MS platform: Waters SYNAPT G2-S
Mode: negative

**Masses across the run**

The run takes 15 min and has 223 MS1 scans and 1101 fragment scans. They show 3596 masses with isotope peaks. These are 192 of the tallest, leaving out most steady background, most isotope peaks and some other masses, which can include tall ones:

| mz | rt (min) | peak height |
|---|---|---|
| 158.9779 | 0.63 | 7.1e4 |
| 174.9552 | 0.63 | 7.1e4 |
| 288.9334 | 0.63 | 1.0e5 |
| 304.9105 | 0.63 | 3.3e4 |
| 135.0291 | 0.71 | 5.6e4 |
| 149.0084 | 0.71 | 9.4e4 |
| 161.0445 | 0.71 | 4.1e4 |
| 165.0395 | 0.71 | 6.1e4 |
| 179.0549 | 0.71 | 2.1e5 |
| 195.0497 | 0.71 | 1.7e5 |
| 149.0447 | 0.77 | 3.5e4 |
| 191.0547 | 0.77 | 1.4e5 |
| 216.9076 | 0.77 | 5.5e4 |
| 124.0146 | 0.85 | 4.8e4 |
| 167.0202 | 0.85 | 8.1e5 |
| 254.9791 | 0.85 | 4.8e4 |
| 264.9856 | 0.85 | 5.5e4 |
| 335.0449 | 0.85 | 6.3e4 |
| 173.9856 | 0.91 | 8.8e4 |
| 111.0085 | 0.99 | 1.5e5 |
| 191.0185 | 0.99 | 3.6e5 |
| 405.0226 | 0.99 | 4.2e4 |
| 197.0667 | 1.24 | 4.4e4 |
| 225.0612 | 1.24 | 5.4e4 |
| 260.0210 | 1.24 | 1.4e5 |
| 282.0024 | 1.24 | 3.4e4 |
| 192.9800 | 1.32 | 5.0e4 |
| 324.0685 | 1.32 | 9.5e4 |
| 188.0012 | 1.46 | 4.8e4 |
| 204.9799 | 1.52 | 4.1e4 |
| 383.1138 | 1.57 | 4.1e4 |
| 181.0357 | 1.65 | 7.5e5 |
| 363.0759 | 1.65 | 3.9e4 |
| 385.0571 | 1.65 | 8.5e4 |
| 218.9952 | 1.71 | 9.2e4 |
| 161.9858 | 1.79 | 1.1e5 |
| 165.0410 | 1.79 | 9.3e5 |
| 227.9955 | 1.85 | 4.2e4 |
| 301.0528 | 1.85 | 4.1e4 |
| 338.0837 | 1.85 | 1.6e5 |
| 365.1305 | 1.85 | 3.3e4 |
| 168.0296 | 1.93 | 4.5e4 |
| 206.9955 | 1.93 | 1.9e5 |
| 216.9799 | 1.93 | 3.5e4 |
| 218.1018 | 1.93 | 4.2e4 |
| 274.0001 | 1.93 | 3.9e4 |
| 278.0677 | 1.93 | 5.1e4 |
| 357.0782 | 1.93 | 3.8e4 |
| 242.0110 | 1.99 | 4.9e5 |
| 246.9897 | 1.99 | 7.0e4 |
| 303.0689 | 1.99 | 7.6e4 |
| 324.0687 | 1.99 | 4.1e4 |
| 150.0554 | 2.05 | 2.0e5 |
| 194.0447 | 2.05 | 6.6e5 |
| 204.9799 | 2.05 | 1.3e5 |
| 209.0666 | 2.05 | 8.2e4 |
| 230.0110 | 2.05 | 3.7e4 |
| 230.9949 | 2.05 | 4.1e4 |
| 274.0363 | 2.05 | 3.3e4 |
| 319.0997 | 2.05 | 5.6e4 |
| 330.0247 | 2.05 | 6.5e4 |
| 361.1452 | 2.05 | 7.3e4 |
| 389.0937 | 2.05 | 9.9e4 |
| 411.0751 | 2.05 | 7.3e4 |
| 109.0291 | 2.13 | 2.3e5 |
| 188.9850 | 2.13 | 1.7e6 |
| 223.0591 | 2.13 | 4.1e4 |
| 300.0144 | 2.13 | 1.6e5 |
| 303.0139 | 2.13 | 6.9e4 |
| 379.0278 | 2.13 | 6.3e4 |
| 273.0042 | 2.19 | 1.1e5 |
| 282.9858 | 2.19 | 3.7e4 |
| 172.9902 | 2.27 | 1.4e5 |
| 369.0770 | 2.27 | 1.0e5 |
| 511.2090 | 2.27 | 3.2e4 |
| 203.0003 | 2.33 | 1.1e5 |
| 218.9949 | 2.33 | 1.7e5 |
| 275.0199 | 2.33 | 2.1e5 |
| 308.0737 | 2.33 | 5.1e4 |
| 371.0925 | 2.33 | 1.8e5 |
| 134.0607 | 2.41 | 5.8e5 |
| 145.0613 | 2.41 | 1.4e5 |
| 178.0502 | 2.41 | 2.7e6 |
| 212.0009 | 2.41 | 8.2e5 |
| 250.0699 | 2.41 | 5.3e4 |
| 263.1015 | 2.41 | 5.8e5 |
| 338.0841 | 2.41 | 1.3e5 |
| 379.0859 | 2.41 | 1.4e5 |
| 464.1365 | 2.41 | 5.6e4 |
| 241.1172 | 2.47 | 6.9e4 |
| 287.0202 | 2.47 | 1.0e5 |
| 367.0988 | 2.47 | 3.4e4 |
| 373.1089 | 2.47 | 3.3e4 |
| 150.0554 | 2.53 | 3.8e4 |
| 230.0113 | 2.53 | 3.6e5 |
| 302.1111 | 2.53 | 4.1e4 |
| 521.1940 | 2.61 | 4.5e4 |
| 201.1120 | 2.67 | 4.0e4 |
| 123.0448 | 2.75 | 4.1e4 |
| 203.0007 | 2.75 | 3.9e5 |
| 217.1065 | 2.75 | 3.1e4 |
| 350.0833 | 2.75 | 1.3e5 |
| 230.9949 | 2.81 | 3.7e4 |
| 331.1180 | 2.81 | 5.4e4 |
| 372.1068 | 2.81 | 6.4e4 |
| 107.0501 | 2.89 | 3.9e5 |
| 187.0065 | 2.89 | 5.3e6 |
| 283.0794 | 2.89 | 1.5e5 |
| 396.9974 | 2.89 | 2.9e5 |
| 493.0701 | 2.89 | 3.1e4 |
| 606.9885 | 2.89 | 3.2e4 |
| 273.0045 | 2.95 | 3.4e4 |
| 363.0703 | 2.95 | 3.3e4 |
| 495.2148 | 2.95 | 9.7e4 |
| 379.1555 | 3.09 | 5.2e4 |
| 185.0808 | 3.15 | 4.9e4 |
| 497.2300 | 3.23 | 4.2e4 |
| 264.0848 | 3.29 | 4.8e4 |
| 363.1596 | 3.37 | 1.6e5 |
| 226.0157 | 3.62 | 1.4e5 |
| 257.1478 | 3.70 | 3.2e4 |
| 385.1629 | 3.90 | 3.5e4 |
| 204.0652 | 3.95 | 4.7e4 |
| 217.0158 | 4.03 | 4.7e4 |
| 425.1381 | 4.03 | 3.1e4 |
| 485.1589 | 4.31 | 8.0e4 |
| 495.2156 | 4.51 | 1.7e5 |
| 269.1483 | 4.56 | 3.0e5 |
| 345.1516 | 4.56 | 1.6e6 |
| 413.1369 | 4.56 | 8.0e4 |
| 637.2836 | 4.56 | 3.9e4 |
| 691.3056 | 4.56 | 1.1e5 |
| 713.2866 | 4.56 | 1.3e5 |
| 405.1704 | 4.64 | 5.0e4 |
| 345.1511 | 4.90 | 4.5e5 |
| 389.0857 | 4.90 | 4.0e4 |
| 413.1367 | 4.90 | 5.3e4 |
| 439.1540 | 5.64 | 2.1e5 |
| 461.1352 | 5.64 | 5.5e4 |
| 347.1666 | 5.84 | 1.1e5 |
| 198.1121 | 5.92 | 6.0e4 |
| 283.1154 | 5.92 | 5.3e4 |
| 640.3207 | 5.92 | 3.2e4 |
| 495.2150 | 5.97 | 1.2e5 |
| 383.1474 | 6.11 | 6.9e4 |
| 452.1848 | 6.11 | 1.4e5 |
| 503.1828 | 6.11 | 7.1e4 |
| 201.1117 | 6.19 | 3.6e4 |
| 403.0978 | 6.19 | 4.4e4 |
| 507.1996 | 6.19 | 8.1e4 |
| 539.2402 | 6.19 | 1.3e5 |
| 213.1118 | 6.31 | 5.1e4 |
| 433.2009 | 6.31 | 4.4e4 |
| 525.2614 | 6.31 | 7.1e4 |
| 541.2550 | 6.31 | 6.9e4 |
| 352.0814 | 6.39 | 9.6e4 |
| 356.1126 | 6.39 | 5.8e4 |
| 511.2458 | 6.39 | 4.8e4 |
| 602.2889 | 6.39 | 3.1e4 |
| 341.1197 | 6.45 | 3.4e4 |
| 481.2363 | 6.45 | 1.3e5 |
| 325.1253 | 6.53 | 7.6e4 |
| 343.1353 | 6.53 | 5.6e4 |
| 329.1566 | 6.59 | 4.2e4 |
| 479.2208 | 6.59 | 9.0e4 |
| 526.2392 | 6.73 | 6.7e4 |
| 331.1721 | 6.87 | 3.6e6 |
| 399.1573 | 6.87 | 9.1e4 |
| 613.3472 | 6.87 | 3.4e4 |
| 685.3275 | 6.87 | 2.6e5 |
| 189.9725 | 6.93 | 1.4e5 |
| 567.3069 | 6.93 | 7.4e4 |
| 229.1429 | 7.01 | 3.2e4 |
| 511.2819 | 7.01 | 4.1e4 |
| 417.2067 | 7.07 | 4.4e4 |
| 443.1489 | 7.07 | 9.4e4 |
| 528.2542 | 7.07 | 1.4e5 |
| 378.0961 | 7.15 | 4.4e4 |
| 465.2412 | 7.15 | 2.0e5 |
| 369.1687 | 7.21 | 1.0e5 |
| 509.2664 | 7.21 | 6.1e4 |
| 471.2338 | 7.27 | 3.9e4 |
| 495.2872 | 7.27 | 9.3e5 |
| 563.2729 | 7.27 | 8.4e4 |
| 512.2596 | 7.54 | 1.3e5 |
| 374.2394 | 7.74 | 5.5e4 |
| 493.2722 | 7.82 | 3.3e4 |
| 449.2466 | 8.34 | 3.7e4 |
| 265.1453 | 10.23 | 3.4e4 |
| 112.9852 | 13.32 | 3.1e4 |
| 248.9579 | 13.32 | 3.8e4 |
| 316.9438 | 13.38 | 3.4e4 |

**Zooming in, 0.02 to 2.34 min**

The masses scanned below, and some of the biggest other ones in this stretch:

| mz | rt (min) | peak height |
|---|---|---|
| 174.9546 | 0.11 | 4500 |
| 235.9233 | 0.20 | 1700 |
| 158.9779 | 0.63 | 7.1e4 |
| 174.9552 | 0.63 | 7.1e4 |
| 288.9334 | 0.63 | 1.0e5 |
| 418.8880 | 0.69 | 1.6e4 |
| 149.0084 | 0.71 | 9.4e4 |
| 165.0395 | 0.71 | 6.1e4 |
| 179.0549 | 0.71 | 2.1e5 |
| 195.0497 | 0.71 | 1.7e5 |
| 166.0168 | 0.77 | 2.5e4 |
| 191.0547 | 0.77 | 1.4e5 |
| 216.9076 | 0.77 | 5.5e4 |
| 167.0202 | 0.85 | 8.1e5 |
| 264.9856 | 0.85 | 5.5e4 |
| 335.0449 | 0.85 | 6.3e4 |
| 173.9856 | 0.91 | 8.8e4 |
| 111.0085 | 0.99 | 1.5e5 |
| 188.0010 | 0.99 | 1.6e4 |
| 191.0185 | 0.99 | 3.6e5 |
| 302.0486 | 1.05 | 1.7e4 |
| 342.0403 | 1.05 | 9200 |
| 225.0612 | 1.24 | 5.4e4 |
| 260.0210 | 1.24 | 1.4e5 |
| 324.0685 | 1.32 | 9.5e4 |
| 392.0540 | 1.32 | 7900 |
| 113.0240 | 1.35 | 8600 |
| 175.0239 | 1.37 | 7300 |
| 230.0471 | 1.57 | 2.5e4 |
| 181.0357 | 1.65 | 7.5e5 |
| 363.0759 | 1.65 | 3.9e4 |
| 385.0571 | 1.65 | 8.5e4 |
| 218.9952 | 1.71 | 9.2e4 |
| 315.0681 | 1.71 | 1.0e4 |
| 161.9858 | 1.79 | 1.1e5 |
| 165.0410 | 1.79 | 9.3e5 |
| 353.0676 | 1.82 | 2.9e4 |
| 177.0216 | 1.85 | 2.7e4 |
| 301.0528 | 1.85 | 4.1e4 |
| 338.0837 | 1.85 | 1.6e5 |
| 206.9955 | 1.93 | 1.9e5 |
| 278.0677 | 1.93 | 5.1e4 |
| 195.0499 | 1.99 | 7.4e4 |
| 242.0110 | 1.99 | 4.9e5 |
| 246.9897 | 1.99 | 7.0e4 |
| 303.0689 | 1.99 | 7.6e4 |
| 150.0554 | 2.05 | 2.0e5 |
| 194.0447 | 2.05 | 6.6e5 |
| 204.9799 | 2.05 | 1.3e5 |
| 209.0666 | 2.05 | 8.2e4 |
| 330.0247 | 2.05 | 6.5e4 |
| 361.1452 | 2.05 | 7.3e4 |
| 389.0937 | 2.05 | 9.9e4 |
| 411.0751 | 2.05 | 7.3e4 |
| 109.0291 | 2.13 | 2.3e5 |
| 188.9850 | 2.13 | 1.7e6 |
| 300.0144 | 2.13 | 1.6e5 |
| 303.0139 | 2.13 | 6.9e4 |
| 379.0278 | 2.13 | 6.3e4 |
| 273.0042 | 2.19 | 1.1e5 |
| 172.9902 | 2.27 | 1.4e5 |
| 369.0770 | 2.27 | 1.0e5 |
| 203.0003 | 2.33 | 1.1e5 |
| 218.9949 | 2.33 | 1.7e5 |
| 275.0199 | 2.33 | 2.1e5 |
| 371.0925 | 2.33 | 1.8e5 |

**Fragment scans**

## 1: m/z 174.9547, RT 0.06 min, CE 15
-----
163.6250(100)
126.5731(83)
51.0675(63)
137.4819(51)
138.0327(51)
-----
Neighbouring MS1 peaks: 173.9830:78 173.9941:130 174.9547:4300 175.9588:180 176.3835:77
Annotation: Likely inorganic or metal-containing ion. This scan alone may not settle the call.

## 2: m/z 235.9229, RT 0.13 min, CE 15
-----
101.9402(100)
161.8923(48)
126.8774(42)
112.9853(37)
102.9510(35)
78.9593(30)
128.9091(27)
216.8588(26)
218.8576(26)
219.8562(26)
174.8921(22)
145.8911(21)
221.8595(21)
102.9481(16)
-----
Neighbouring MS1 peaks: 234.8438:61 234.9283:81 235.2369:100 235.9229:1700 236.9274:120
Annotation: Likely inorganic or metal-containing ion. This scan alone may not settle the call.

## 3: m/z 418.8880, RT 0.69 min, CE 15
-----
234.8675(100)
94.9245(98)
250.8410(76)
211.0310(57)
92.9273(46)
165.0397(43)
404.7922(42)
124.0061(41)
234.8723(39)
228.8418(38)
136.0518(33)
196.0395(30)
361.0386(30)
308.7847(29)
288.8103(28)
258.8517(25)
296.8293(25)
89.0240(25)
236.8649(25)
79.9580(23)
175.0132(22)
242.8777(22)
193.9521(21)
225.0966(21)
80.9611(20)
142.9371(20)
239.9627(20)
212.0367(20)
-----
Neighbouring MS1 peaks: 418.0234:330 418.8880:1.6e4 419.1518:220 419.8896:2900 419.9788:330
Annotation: Likely inorganic or metal-containing ion. This scan alone may not settle the call.

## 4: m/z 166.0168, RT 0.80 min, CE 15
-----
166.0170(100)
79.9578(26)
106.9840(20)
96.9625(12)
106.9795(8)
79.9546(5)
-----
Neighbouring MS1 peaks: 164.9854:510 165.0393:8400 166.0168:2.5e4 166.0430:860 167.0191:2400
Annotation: Ion formula probably C4H8NO4S-. This scan alone may not settle the call.

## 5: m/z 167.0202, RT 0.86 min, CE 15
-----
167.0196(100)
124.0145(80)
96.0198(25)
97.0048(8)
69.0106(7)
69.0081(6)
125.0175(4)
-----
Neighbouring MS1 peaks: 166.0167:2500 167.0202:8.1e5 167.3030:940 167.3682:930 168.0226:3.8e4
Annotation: C5H4N4O3, seen as [M-H]-; assigned to Uric acid, O=c1[nH]c(=O)c2[nH]c(O)nc2[nH]1. Class: Imidazopyrimidines.
Ranked candidates for C5H4N4O3 [M-H]-: Uric acid, O=c1[nH]c(=O)c2[nH]c(O)nc2[nH]1, p=91%; not listed, p=9%
Assigned peaks: 69.0081 C2HN2O- (loss of C3H2N2O2); 69.0106 C2HN2O- (loss of C3H2N2O2); 96.0198 C3H2N3O- (loss of C2HNO2); 97.0048 C3HN2O2- (loss of C2H2N2O); 124.0145 C4H2N3O2- (loss of HNCO); 167.0196 precursor

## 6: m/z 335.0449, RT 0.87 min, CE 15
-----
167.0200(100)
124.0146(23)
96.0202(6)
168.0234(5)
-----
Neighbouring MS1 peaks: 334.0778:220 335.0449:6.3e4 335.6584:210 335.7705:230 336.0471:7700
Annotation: Appears at about the same time as scan 5, and together they fit one molecule, C5H4N4O3, as [M-H]- there and [2M-H]- here. Without that clue: Possibly a dimer of the ion at 167.0200. Ranked ion formulas (unconfirmed): C13H11N4O5S- 0.37.

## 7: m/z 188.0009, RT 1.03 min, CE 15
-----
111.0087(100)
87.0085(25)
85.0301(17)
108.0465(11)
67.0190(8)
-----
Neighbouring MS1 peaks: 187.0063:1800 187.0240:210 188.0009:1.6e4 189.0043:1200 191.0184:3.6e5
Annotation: C6H6NO4S-; most likely C6H7NO4S as [M-H]-. No structure assigned. This scan alone may not settle the call.
Ranked candidates for C6H7NO4S [M-H]-: 2-aminophenol-4-sulfonic acid, Nc1cc(S(=O)(=O)O)ccc1O, p=13%; not listed, p=87%
Assigned peaks: 67.0190 C4H3O- (loss of C2H3NO3S); 85.0301 C4H5O2- (loss of C2HNO2S); 87.0085 C3H3O3- (loss of C3H3NOS); 108.0465 C6H6NO- (loss of SO3); 111.0087 C5H3O3- (loss of CH3NOS)

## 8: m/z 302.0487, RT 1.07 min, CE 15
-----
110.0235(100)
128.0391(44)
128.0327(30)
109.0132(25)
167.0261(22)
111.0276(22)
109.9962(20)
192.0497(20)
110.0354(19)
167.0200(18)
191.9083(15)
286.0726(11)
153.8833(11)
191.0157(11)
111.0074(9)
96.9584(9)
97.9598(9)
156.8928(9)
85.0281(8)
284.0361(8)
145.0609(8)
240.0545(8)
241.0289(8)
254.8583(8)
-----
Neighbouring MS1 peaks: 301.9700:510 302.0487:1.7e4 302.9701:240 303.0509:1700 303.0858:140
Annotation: The ion is C11H12NO9-. This scan alone may not settle the call.

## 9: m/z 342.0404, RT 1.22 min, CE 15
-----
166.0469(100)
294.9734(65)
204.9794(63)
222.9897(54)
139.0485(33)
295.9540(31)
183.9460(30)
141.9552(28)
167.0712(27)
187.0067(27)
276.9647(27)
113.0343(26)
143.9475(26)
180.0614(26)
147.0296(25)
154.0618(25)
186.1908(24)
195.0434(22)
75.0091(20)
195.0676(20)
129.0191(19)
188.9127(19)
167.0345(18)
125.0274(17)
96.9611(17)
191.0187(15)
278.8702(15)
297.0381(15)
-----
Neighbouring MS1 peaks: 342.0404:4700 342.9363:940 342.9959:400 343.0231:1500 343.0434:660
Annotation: No confident match or formula.

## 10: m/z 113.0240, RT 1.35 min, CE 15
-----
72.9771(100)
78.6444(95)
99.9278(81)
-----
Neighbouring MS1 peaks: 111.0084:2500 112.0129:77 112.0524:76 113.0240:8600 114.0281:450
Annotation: Ion formula probably C5H5O3-. May be an in-source fragment. Some main peaks are unassigned, so the spectrum may be mixed.

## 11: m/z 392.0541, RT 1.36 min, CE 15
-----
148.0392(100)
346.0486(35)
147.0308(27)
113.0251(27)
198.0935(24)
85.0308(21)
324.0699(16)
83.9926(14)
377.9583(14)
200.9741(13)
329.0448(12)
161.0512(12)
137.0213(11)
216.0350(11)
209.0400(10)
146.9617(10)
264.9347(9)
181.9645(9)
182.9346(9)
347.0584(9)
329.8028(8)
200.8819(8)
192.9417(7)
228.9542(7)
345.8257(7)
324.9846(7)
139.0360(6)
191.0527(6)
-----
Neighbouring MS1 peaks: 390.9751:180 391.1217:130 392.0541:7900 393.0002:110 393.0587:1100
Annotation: Mass differences fit CH2O2 to 346.0486.

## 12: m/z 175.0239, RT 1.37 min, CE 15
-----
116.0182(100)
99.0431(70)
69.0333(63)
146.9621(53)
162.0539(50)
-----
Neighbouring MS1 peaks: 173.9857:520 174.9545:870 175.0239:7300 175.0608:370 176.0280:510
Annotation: Ion formula probably C6H7O6-. Some main peaks are unassigned, so the spectrum may be mixed.

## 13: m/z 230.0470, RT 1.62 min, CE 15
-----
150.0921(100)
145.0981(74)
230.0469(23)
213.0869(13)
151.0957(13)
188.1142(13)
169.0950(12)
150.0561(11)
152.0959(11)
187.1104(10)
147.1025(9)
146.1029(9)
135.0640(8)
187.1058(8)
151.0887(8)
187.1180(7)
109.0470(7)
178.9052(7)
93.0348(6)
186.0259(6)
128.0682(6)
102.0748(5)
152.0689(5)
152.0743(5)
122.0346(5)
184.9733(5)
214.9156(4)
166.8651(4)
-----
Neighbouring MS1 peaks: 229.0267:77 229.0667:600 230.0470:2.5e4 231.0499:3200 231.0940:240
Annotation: The ion is C9H12NO4S-. This scan alone may not settle the call. Some main peaks are unassigned, so the spectrum may be mixed.

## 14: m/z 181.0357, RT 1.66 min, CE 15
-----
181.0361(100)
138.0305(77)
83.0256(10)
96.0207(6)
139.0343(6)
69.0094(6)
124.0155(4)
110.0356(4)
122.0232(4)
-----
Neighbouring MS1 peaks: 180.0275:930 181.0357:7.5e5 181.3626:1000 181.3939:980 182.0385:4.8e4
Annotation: Level 2: 1-methyluric acid | C6H6N4O3 | [M-H]- | Cn1c(O)nc2[nH]c(O)nc2c1=O. Class: Organoheterocyclic compounds > Imidazopyrimidines.
Assigned peaks: 69.0094 C2HN2O- (loss of C4H4N2O2); 83.0256 C3H3N2O- (loss of C3H2N2O2); 96.0207 C3H2N3O- (loss of C3H3NO2); 110.0356 C4H4N3O- (loss of C2HNO2); 124.0155 C4H2N3O2- (loss of C2H3NO); 138.0305 C5H4N3O2- (loss of HNCO); 181.0361 precursor

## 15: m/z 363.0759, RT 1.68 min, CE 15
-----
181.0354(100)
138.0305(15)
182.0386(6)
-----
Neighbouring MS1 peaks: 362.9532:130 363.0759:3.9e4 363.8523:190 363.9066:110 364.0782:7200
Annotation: Elutes with scan 14, and together they fit one molecule, C6H6N4O3, as [M-H]- there and [2M-H]- here. Without that clue: Ion formula probably C15H15N4O5S-.
Assigned peaks: 138.0305 C5H4N3O2-; 181.0354 C6H5N4O3- (loss of C9H10O2S)

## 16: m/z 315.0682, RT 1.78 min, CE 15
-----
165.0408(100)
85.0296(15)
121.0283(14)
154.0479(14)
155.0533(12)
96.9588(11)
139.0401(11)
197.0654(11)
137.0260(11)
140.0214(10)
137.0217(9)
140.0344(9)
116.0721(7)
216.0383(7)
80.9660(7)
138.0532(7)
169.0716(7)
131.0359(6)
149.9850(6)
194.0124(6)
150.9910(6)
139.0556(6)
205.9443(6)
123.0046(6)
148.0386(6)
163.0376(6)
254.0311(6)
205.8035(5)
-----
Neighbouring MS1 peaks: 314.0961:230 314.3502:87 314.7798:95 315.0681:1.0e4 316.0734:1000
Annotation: Unknown.

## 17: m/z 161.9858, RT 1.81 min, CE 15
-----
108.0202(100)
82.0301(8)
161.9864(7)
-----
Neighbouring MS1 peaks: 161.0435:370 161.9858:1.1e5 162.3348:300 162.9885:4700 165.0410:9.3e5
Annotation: Ion formula probably C4H4NO4S-. This scan alone may not settle the call. Some main peaks are unassigned, so the spectrum may be mixed.

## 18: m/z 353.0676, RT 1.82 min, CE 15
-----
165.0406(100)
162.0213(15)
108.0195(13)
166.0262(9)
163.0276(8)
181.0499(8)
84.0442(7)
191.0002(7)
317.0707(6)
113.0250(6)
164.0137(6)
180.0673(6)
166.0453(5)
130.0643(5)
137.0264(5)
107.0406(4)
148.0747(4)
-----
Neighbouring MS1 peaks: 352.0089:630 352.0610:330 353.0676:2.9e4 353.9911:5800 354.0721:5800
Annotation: Unknown.

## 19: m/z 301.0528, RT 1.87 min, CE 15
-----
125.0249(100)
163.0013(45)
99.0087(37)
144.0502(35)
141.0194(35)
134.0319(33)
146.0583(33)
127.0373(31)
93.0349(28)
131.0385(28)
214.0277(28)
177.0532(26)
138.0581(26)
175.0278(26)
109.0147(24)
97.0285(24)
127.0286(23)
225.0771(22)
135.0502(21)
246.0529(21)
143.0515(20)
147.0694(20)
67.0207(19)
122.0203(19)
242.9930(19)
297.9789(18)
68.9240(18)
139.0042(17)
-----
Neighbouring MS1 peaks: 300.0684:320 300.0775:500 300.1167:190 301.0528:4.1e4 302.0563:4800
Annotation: Not annotated.

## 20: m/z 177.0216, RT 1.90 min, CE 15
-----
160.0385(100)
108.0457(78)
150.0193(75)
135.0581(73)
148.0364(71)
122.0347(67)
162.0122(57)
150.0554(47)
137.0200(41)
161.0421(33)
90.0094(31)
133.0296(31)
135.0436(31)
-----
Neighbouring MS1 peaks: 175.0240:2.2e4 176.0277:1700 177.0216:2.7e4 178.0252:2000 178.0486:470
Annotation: Ion formula probably C6H7O6-. The selected precursor is its M+2 isotope peak.

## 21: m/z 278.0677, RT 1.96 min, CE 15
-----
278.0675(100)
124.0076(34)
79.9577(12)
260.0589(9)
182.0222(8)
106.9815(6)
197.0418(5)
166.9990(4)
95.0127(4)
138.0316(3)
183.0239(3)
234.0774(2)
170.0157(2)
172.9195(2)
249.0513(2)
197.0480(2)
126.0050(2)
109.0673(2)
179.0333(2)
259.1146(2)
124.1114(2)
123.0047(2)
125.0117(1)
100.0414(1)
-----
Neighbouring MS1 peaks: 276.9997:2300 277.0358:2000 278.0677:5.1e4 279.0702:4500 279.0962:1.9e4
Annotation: Mass differences fit H2O to 260.0589.

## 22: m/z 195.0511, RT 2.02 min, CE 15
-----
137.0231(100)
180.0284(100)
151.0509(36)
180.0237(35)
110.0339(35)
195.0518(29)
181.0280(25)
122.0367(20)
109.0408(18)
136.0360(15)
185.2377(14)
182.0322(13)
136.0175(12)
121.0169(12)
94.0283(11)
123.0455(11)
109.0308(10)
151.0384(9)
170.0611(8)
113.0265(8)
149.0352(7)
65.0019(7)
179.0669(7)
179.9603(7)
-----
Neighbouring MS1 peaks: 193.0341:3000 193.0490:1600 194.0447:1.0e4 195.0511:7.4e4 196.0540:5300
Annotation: Ion formula probably C7H7N4O3-. Class: Imidazopyrimidines.
Assigned peaks: 65.0019 C4HO- (loss of C3H6N4O2); 109.0408 C5H5N2O- (loss of C2H2N2O2); 122.0367 C5H4N3O- (loss of C2H3NO2); 195.0518 precursor

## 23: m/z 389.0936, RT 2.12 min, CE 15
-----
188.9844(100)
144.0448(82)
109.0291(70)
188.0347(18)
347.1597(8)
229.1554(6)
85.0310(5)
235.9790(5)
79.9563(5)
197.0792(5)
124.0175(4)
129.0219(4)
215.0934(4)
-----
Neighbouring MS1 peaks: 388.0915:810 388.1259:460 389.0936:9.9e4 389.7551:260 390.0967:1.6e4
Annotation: Ranked ion formulas (unconfirmed): C17H17N4O5S- 0.12.

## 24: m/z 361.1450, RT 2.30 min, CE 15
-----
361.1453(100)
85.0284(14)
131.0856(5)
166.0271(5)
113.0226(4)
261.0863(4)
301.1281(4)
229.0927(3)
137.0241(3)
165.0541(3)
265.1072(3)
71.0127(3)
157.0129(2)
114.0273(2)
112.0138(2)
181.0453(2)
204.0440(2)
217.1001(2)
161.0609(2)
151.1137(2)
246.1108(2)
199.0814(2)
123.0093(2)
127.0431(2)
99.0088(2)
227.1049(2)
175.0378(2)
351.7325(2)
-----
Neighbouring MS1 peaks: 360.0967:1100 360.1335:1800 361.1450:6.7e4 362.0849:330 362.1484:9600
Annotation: Not annotated.

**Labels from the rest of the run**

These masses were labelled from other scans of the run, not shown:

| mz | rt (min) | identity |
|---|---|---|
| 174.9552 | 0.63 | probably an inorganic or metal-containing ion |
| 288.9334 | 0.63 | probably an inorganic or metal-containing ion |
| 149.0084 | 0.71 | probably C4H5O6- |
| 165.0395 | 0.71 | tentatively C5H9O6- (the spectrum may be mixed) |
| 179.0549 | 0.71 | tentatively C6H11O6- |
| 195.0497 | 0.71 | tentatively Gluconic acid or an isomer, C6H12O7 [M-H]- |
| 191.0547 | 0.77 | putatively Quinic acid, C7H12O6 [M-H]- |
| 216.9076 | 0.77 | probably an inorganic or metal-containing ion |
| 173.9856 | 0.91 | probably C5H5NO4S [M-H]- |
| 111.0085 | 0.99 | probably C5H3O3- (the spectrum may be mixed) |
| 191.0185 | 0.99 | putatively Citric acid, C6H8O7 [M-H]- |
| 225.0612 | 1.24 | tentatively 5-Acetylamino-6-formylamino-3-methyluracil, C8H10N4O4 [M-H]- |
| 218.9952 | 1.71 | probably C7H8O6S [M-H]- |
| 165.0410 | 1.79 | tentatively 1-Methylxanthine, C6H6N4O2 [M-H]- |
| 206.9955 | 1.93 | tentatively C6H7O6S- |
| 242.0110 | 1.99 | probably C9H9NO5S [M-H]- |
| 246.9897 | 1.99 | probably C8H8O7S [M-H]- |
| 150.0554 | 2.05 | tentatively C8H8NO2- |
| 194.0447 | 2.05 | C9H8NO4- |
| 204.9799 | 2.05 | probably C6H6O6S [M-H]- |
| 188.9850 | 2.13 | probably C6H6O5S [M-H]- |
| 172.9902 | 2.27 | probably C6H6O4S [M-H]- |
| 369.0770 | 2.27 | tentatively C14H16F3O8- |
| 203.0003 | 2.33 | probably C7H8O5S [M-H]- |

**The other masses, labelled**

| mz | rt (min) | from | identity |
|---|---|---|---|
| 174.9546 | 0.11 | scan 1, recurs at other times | probably an inorganic or metal-containing ion (perhaps background, or a peak's tail) |
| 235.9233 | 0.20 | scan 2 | probably an inorganic or metal-containing ion |
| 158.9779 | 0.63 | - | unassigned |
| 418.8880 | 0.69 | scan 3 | probably an inorganic or metal-containing ion |
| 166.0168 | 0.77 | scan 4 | tentatively C4H8NO4S- |
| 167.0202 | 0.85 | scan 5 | Uric acid, C5H4N4O3 [M-H]- |
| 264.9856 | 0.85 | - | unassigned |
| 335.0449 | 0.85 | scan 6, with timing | probably [2M-H]- of the molecule that gives 167.0202 (Uric acid) |
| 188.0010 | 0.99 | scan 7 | probably C6H7NO4S [M-H]- |
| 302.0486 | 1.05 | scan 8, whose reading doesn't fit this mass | unassigned |
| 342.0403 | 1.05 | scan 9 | unassigned |
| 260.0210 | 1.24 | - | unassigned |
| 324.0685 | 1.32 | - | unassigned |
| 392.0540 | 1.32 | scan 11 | unassigned |
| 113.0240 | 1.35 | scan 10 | tentatively C5H5O3- (the spectrum may be mixed) |
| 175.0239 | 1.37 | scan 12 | tentatively C6H7O6- (the spectrum may be mixed) |
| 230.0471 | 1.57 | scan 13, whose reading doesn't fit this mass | unassigned |
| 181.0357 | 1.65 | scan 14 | putatively 1-methyluric acid, C6H6N4O3 [M-H]- |
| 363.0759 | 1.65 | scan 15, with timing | tentatively C15H15N4O5S-, though it may just be [2M-H]- of the molecule that gives 181.0357 (putatively 1-methyluric acid) |
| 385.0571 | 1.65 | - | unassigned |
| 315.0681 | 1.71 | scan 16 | unassigned |
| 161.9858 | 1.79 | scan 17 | tentatively C4H4NO4S- (the spectrum may be mixed) |
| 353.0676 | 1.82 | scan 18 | unassigned |
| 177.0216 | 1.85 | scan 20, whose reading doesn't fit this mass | unassigned |
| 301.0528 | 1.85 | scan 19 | unassigned |
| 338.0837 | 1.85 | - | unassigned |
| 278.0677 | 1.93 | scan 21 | unassigned |
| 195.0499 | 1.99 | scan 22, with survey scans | probably an isotope peak of 194.0447, and not the ion that its scan alone suggests |
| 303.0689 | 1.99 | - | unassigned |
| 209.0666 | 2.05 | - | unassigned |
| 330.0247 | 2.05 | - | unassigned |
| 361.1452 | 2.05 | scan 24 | unassigned |
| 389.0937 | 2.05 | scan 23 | unassigned |
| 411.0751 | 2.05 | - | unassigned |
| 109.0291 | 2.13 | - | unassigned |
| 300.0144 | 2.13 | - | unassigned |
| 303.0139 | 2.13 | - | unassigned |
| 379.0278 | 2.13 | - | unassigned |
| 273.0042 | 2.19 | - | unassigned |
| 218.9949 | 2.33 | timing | probably [M+HCOO]- of the molecule that gives 172.9902 (C6H6O4S) |
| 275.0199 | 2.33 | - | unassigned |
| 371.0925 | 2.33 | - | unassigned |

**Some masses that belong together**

- At 0.85 min, 2 masses probably come from one molecule, Uric acid (C5H4N4O3): 167.0202 [M-H]- and 335.0449 [2M-H]-.
- At 2.27 min, 2 masses probably come from one molecule, C6H6O4S: 172.9902 [M-H]- and 218.9949 [M+HCOO]-.